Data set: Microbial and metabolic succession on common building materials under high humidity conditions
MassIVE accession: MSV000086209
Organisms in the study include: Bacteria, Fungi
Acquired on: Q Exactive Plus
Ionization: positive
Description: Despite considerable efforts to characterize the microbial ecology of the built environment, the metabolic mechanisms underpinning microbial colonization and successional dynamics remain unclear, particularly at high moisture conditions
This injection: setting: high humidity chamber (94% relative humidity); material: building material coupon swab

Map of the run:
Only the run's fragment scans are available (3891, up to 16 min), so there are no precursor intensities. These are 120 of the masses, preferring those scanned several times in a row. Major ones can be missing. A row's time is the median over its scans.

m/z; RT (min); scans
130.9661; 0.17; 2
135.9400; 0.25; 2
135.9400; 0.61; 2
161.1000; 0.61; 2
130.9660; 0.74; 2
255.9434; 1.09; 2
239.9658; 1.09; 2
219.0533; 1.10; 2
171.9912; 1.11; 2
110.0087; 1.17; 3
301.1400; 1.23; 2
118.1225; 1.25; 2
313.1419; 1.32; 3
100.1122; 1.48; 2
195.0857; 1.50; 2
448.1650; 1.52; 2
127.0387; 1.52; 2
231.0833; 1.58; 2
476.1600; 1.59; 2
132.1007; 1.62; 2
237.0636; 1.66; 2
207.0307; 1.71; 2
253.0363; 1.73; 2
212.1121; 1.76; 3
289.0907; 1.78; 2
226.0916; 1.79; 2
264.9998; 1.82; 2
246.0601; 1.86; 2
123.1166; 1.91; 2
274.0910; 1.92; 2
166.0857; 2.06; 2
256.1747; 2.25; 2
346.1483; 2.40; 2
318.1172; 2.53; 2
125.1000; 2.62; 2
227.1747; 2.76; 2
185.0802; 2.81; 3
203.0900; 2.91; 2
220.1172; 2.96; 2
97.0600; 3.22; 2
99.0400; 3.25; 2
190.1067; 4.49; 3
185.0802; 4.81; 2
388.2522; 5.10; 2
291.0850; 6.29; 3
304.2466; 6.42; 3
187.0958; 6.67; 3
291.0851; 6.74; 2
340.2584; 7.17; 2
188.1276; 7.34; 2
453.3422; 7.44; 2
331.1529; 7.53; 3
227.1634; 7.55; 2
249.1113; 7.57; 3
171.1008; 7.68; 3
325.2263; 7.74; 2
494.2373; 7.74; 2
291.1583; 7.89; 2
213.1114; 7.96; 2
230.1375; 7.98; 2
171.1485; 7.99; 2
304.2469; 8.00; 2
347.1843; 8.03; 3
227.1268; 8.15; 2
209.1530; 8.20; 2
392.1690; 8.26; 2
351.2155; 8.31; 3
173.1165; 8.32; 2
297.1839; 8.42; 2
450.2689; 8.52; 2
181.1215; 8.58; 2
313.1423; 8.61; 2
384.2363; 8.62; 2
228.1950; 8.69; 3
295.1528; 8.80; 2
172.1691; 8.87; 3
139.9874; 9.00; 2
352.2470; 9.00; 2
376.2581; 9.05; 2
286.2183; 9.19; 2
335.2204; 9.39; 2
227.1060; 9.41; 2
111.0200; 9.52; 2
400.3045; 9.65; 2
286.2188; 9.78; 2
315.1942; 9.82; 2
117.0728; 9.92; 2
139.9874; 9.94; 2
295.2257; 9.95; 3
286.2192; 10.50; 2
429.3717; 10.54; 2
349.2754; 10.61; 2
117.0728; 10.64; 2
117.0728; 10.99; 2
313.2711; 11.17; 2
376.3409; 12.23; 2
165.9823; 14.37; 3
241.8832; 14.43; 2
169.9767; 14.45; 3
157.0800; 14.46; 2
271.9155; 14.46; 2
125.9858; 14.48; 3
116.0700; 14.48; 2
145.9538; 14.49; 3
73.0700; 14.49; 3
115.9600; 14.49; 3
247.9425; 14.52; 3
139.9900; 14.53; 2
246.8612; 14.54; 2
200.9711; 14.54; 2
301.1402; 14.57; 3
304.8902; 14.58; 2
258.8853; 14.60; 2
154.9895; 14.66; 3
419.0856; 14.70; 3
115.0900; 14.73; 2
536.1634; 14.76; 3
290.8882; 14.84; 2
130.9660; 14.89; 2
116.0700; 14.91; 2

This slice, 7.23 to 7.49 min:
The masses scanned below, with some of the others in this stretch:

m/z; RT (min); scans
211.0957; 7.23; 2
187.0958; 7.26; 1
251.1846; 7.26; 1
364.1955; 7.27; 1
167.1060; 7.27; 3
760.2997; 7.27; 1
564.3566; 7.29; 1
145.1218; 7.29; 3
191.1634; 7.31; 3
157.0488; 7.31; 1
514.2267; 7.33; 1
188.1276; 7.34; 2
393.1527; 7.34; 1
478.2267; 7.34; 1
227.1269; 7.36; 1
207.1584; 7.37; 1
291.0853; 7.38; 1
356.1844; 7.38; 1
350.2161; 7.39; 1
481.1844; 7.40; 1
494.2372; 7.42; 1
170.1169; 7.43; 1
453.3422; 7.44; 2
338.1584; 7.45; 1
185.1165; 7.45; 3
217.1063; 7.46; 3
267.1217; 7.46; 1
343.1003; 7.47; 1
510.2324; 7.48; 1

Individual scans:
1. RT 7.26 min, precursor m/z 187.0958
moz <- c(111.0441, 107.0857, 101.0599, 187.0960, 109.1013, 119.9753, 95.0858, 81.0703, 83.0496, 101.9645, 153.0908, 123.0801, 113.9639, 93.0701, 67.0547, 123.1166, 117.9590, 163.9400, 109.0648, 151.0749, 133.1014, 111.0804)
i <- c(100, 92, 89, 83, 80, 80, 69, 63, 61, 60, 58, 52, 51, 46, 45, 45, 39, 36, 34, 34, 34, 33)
Composition C9H15O4+; not identified further.
Annotated peaks: 67.0547 = C5H7+; 81.0703 = C6H9+; 83.0496 = C5H7O+; 93.0701 = C7H9+; 95.0858 = C7H11+; 101.0599 = C5H9O2+; 107.0857 = C8H11+; 109.0648 = C7H9O+; 109.1013 = C8H13+; 111.0441 = C6H7O2+; 111.0804 = C7H11O+; 123.0801 = C8H11O+; 151.0749 = C9H11O2+; 187.0960 = C9H15O4+ precursor

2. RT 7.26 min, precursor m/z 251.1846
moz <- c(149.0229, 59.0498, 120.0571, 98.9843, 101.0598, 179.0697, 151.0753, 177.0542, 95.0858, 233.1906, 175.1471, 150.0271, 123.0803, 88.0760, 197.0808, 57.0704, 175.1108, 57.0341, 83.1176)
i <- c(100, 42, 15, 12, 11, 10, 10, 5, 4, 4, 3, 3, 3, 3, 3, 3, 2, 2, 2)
Tentative composition C12H27O5+. The call may need more than this one scan. Much of the strong signal is not assigned to this ion.

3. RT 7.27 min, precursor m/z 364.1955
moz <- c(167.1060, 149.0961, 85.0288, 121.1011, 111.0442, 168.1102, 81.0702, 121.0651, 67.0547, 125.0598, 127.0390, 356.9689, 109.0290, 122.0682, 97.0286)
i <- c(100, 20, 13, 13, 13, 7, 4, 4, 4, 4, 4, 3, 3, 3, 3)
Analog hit: 2-methylidene-4-[(2R,3R,4S,5S,6R)-3,4,5-trihydroxy-6-(hydroxymethyl)oxan-2-yl]oxybutanoic acid | C=C(CCOC1OC(CO)C(O)C(O)C1O)C(=O)O | [M+NH4]+ | delta +68.0626 | +C5H8. So [M+NH4]+ of C16H26O8. The scaffold is a hypothesis.
Annotated peaks: 67.0547 = C5H7+; 81.0702 = C6H9+; 85.0288 = C4H5O2+; 97.0286 = C5H5O2+; 109.0290 = C6H5O2+; 121.1011 = C9H13+; 149.0961 = C10H13O+; 167.1060 = C10H15O2+

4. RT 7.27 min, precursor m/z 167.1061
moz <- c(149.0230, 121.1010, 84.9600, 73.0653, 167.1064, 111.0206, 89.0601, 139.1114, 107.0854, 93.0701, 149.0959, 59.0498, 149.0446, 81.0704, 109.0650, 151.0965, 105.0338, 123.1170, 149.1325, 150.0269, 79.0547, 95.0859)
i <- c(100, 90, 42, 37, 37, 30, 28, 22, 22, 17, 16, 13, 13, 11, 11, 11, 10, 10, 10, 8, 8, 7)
C10H15O2+; most likely C10H14O2 as [M+H]+. No structure assigned.
Ranked candidates for C10H14O2 [M+H]+: Idramantone, O=C1C2CC3CC1CC(O)(C3)C2 (0.07); Nepetalactone, CC1=COC(=O)C2C(C)CCC12 (0.05); Wine lactone, CC1=CC2OC(=O)C(C)C2CC1 (0.05); other (0.83)
Annotated peaks: 59.0498 = C3H7O+; 73.0653 = C4H9O+; 79.0547 = C6H7+; 81.0704 = C6H9+; 93.0701 = C7H9+; 95.0859 = C7H11+; 105.0338 = C7H5O+; 107.0854 = C8H11+; 109.0650 = C7H9O+; 121.1010 = C9H13+; 123.1170 = C9H15+; 139.1114 = C9H15O+; 149.0959 = C10H13O+; 167.1064 = C10H15O2+ precursor

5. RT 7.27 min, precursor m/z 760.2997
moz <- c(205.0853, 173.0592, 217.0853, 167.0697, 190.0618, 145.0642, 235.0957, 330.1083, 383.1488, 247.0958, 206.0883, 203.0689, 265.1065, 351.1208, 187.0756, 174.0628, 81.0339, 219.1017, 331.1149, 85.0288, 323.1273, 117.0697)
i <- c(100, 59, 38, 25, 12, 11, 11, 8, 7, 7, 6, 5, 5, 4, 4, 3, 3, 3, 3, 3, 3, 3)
Putatively Eleutheroside E (C34H46O18, [M+NH4]+): COc1cc(C2OCC3C(c4cc(OC)c(OC5OC(CO)C(O)C(O)C5O)c(OC)c4)OCC23)cc(OC)c1OC1OC(CO)C(O)C(O)C1O Regioisomers cannot be ruled out by MS2.
Annotated peaks: 167.0697 = C9H11O3+; 173.0592 = C11H9O2+; 190.0618 = C11H10O3+•; 203.0689 = C12H11O3+; 205.0853 = C12H13O3+; 217.0853 = C13H13O3+; 219.1017 = C13H15O3+; 235.0957 = C13H15O4+; 247.0958 = C14H15O4+; 265.1065 = C14H17O5+; 323.1273 = C20H19O4+; 351.1208 = C21H19O5+; 383.1488 = C22H23O6+

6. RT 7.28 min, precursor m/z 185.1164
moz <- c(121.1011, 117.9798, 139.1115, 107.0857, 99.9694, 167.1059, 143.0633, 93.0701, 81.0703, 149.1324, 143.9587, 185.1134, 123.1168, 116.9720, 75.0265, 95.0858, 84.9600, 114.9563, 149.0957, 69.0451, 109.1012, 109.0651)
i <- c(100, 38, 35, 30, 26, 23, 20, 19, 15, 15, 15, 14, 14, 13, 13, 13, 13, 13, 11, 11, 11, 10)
C10H17O3+; most likely C10H16O3 as [M+H]+. No structure assigned.
Annotated peaks: 81.0703 = C6H9+; 93.0701 = C7H9+; 95.0858 = C7H11+; 107.0857 = C8H11+; 109.0651 = C7H9O+; 109.1012 = C8H13+; 121.1011 = C9H13+; 123.1168 = C9H15+; 139.1115 = C9H15O+; 149.0957 = C10H13O+; 167.1059 = C10H15O2+

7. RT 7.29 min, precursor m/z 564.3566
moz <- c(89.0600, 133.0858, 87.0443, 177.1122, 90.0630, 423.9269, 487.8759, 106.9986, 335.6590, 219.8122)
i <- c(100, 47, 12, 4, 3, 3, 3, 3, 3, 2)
dodecaethylene glycol, OCCOCCOCCOCCOCCOCCOCCOCCOCCOCCOCCOCCO; C24H50O13, [M+NH4]+. No standard was run. Likely class: Organooxygen compounds.
Ranked candidates for C24H50O13 [M+NH4]+: dodecaethylene glycol, OCCOCCOCCOCCOCCOCCOCCOCCOCCOCCOCCOCCO (0.96); other (0.04)
Annotated peaks: 87.0443 = C4H7O2+; 89.0600 = C4H9O2+; 133.0858 = C6H13O3+

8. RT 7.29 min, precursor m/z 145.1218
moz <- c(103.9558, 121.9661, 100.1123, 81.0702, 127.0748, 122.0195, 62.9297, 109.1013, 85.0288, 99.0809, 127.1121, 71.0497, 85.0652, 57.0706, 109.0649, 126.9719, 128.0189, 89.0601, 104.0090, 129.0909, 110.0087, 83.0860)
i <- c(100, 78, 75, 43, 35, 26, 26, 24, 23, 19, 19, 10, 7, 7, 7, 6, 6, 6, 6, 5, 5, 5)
C8H17O2+; most likely C8H16O2 as [M+H]+. No structure assigned. Much of the strong signal is not assigned to this ion.

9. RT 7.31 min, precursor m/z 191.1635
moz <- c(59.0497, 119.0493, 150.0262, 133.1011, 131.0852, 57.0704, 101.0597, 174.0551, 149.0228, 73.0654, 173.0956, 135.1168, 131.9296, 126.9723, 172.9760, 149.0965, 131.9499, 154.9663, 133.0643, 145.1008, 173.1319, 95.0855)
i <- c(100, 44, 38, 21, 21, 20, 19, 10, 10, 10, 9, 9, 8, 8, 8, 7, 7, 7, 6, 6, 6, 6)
Tentative composition C10H23O3+. A better scan would help confirm this.

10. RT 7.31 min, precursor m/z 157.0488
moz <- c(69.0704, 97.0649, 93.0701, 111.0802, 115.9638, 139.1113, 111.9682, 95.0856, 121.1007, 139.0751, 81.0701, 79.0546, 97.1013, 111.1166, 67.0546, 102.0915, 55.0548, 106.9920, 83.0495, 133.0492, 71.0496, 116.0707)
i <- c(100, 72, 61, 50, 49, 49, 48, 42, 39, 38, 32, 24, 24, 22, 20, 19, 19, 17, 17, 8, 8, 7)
Tentative composition C7H9O4+. A better scan would help confirm this.

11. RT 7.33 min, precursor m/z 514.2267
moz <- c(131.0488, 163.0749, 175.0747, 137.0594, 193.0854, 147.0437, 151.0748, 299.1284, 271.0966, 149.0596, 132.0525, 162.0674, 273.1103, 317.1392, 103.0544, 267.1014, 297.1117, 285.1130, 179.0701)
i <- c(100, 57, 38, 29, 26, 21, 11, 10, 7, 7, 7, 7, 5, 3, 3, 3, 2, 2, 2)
C24H36NO11+; most likely C24H32O11 as [M+NH4]+. No structure assigned.
Annotated peaks: 131.0488 = C9H7O+; 137.0594 = C8H9O2+; 147.0437 = C9H7O2+; 149.0596 = C9H9O2+; 151.0748 = C9H11O2+; 163.0749 = C10H11O2+; 175.0747 = C11H11O2+; 193.0854 = C11H13O3+; 271.0966 = C16H15O4+; 273.1103 = C16H17O4+

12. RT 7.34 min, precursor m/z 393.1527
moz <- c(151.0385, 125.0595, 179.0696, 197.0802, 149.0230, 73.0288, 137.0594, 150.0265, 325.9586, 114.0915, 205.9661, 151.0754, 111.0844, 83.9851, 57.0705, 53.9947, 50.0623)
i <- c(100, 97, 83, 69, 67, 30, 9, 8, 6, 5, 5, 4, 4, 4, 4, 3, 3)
Composition C20H25O8+; not identified further.
Annotated peaks: 73.0288 = C3H5O2+; 125.0595 = C7H9O2+; 137.0594 = C8H9O2+; 149.0230 = C8H5O3+; 151.0385 = C8H7O3+; 151.0754 = C9H11O2+; 179.0696 = C10H11O3+; 197.0802 = C10H13O4+

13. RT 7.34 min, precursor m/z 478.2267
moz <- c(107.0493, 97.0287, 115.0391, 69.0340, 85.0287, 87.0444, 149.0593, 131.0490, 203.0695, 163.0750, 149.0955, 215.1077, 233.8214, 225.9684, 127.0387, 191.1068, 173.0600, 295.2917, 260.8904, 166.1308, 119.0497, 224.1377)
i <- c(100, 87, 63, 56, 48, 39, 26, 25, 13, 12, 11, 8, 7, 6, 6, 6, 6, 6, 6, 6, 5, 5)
[M+NH4]+ of C21H32O11; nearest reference CC(CCc1ccc(O)cc1)OC1OC(COC2OCC(O)(CO)C2O)C(O)C(O)C1O, or a close isomer.
Annotated peaks: 69.0340 = C4H5O+; 85.0287 = C4H5O2+; 87.0444 = C4H7O2+; 97.0287 = C5H5O2+; 107.0493 = C7H7O+; 115.0391 = C5H7O3+; 119.0497 = C8H7O+; 127.0387 = C6H7O3+; 131.0490 = C9H7O+; 149.0593 = C9H9O2+; 149.0955 = C10H13O+; 173.0600 = C11H9O2+; 203.0695 = C12H11O3+; 215.1077 = C14H15O2+

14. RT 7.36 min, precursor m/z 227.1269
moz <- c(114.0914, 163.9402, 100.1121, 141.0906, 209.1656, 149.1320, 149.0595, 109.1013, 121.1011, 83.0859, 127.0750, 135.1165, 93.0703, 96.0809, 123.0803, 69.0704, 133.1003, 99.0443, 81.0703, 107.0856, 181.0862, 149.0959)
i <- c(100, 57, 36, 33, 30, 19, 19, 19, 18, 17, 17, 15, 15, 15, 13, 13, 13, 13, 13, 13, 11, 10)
C12H19O4+; most likely C12H18O4 as [M+H]+. No structure assigned.
Annotated peaks: 69.0704 = C5H9+; 81.0703 = C6H9+; 83.0859 = C6H11+; 93.0703 = C7H9+; 99.0443 = C5H7O2+; 107.0856 = C8H11+; 109.1013 = C8H13+; 121.1011 = C9H13+; 123.0803 = C8H11O+; 127.0750 = C7H11O2+; 133.1003 = C10H13+; 135.1165 = C10H15+; 141.0906 = C8H13O2+; 149.0595 = C9H9O2+; 149.0959 = C10H13O+; 149.1320 = C11H17+; 181.0862 = C10H13O3+

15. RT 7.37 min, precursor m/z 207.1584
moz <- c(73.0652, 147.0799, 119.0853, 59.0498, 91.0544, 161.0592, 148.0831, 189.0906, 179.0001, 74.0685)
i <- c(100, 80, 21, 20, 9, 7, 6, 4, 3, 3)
C10H23O4+; most likely C10H22O4 as [M+H]+. No structure assigned. A better scan would help confirm this.
Ranked candidates for C10H22O4 [M+H]+: COCC(C)OCC(C)OCC(C)O (0.11); other (0.89)
Annotated peaks: 59.0498 = C3H7O+; 73.0652 = C4H9O+; 91.0544 = C7H7+; 119.0853 = C9H11+

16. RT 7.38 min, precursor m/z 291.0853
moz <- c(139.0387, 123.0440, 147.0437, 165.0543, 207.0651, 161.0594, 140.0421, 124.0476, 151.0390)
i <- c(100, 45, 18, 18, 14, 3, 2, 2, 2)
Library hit: epicatechin; C15H14O6; [M+H]+; Oc1cc(O)c2c(c1)OC(c1ccc(O)c(O)c1)C(O)C2. The isomer 3`,4,4`,5,7-Pentahydroxyflavan (Oc1cc(O)c2c(c1)OC(c1ccc(O)c(O)c1)CC2O) fits about as well.
Annotated peaks: 123.0440 = C7H7O2+; 139.0387 = C7H7O3+; 147.0437 = C9H7O2+; 151.0390 = C8H7O3+; 161.0594 = C10H9O2+; 165.0543 = C9H9O3+; 207.0651 = C11H11O4+

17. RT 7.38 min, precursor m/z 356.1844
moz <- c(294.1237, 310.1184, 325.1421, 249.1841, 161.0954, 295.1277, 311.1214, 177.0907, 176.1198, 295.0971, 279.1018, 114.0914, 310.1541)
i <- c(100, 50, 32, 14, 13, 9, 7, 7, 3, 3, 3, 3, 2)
Putatively Glaucine (C21H25NO4, [M+H]+): c1(OC)cc2c(cc1OC)-c1c(OC)c(OC)cc3c1C(C2)N(C)CC3 A positional isomer or stereoisomer could give the same spectrum.
Annotated peaks: 279.1018 = C18H15O3+; 294.1237 = C19H18O3+•; 310.1184 = C19H18O4+•; 325.1421 = C20H21O4+

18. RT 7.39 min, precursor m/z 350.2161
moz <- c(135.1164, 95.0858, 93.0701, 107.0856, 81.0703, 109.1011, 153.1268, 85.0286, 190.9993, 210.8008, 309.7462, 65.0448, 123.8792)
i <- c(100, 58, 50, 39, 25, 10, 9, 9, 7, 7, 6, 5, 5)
C16H32NO7+; most likely C16H28O7 as [M+NH4]+. No structure assigned.
Ranked candidates for C16H28O7 [M+NH4]+: CC(C)C1(OC2OC(CO)C(O)C(O)C2O)CC=C(CO)CC1 (0.05); CC(C)=CCC(O)C(C)=CCOC1OC(CO)C(O)C(O)C1O (0.05); other (0.90)
Annotated peaks: 81.0703 = C6H9+; 85.0286 = C4H5O2+; 93.0701 = C7H9+; 95.0858 = C7H11+; 107.0856 = C8H11+; 109.1011 = C8H13+; 135.1164 = C10H15+; 153.1268 = C10H17O+

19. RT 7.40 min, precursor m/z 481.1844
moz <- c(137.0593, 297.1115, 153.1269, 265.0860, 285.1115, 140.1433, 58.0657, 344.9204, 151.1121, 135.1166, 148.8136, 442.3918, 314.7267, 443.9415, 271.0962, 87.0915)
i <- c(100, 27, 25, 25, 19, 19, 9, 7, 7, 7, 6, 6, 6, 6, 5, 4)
Tentative composition C27H29O8+.
Annotated peaks: 135.1166 = C10H15+; 137.0593 = C8H9O2+; 151.1121 = C10H15O+; 153.1269 = C10H17O+; 265.0860 = C17H13O3+; 271.0962 = C16H15O4+; 285.1115 = C17H17O4+; 297.1115 = C18H17O4+

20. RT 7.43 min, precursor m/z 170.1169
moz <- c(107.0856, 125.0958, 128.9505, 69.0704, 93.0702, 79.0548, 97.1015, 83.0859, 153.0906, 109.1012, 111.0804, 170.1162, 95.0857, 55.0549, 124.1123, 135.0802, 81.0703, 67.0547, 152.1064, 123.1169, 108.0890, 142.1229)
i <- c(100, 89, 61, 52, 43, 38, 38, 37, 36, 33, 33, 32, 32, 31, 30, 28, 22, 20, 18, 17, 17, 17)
Composition C9H16NO2+; not identified further.
Annotated peaks: 55.0549 = C4H7+; 67.0547 = C5H7+; 69.0704 = C5H9+; 79.0548 = C6H7+; 81.0703 = C6H9+; 83.0859 = C6H11+; 93.0702 = C7H9+; 95.0857 = C7H11+; 97.1015 = C7H13+; 107.0856 = C8H11+; 109.1012 = C8H13+; 111.0804 = C7H11O+; 124.1123 = C8H14N+; 125.0958 = C8H13O+; 135.0802 = C9H11O+; 142.1229 = C8H16NO+; 152.1064 = C9H14NO+; 153.0906 = C9H13O2+; 170.1162 = C9H16NO2+ precursor

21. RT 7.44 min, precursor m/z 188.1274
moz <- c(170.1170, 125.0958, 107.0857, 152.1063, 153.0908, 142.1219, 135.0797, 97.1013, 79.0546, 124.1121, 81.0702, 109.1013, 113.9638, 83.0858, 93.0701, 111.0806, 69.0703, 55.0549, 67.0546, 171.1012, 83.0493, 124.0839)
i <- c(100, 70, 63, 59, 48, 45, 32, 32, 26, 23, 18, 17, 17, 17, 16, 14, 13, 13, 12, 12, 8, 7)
Tentatively 9-amino-9-oxononanoic acid, NC(=O)CCCCCCCC(=O)O (C9H17NO3, [M+H]+).
Ranked candidates for C9H17NO3 [M+H]+: 9-amino-9-oxononanoic acid, NC(=O)CCCCCCCC(=O)O (0.51); 8-amino-7-oxononanoic acid, CC(N)C(=O)CCCCCC(=O)O (0.07); 8-amino-2-methyl-8-oxooctanoic acid, CC(CCCCCC(N)=O)C(=O)O (0.05); other (0.37)
Annotated peaks: 55.0549 = C4H7+; 67.0546 = C5H7+; 69.0703 = C5H9+; 79.0546 = C6H7+; 81.0702 = C6H9+; 83.0493 = C5H7O+; 83.0858 = C6H11+; 93.0701 = C7H9+; 97.1013 = C7H13+; 107.0857 = C8H11+; 109.1013 = C8H13+; 111.0806 = C7H11O+; 124.1121 = C8H14N+; 125.0958 = C8H13O+; 135.0797 = C9H11O+; 142.1219 = C8H16NO+; 152.1063 = C9H14NO+; 153.0908 = C9H13O2+; 170.1170 = C9H16NO2+; 171.1012 = C9H15O3+

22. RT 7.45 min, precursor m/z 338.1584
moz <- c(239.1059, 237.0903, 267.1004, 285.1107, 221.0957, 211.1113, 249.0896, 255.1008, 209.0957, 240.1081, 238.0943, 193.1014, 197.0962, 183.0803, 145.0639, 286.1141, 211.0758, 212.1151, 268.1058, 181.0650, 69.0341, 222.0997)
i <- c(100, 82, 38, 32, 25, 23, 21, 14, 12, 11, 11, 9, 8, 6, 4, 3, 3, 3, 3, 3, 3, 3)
C17H24NO6+; most likely C17H20O6 as [M+NH4]+. No structure assigned.
Annotated peaks: 183.0803 = C13H11O+; 193.1014 = C15H13+; 197.0962 = C14H13O+; 209.0957 = C15H13O+; 211.1113 = C15H15O+; 221.0957 = C16H13O+; 237.0903 = C16H13O2+; 239.1059 = C16H15O2+; 249.0896 = C17H13O2+; 255.1008 = C16H15O3+; 267.1004 = C17H15O3+; 285.1107 = C17H17O4+

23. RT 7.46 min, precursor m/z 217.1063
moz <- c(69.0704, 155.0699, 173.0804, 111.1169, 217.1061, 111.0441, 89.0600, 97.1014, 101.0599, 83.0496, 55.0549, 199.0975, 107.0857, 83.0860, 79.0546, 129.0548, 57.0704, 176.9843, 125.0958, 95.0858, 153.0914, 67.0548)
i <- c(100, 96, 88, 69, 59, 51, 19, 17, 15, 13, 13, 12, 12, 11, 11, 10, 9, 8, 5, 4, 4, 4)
C10H17O5+; most likely C10H16O5 as [M+H]+. No structure assigned.
Annotated peaks: 55.0549 = C4H7+; 57.0704 = C4H9+; 69.0704 = C5H9+; 79.0546 = C6H7+; 83.0496 = C5H7O+; 83.0860 = C6H11+; 89.0600 = C4H9O2+; 95.0858 = C7H11+; 97.1014 = C7H13+; 101.0599 = C5H9O2+; 107.0857 = C8H11+; 111.0441 = C6H7O2+; 111.1169 = C8H15+; 125.0958 = C8H13O+; 129.0548 = C6H9O3+; 153.0914 = C9H13O2+; 155.0699 = C8H11O3+; 173.0804 = C8H13O4+; 217.1061 = C10H17O5+ precursor

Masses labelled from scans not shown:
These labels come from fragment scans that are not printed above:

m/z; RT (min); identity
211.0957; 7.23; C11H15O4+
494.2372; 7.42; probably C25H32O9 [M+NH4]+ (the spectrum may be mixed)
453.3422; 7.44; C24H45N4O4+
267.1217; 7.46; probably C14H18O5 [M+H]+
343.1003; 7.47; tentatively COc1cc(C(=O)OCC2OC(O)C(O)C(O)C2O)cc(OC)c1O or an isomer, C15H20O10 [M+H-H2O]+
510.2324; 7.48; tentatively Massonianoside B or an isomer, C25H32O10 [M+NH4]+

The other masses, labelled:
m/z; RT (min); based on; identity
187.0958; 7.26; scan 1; C9H15O4+
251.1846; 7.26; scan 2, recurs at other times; tentatively C12H27O5+ (the spectrum may be mixed) (perhaps background, or a peak's tail)
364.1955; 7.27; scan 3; probably C16H26O8 [M+NH4]+
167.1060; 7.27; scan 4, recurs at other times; probably C10H14O2 [M+H]+ (perhaps background, or a peak's tail)
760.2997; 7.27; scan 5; putatively Eleutheroside E or an isomer, C34H46O18 [M+NH4]+
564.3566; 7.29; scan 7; dodecaethylene glycol, C24H50O13 [M+NH4]+, usually a lab contaminant
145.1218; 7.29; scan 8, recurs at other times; probably C8H16O2 [M+H]+ (the spectrum may be mixed) (perhaps background, or a peak's tail)
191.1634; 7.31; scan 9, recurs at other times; tentatively C10H23O3+ (perhaps background, or a peak's tail)
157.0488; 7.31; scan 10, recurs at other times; tentatively C7H9O4+ (perhaps background, or a peak's tail)
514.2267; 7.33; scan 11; probably C24H32O11 [M+NH4]+
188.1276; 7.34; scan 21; tentatively 9-amino-9-oxononanoic acid, C9H17NO3 [M+H]+
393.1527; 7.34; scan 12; C20H25O8+
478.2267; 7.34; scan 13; tentatively CC(CCc1ccc(O)cc1)OC1OC(COC2OCC(O)(CO)C2O)C(O)C(O)C1O or an isomer, C21H32O11 [M+NH4]+
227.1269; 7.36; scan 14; probably C12H18O4 [M+H]+
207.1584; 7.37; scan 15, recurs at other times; probably C10H22O4 [M+H]+ (perhaps background, or a peak's tail)
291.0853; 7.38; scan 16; putatively epicatechin or an isomer, C15H14O6 [M+H]+
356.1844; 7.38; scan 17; putatively Glaucine, C21H25NO4 [M+H]+
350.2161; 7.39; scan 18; probably C16H28O7 [M+NH4]+
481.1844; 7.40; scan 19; tentatively C27H29O8+
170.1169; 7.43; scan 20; C9H16NO2+
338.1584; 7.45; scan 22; probably C17H20O6 [M+NH4]+
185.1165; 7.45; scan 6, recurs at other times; probably C10H16O3 [M+H]+ (perhaps background, or a peak's tail)
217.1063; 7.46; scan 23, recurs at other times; probably C10H16O5 [M+H]+ (perhaps background, or a peak's tail)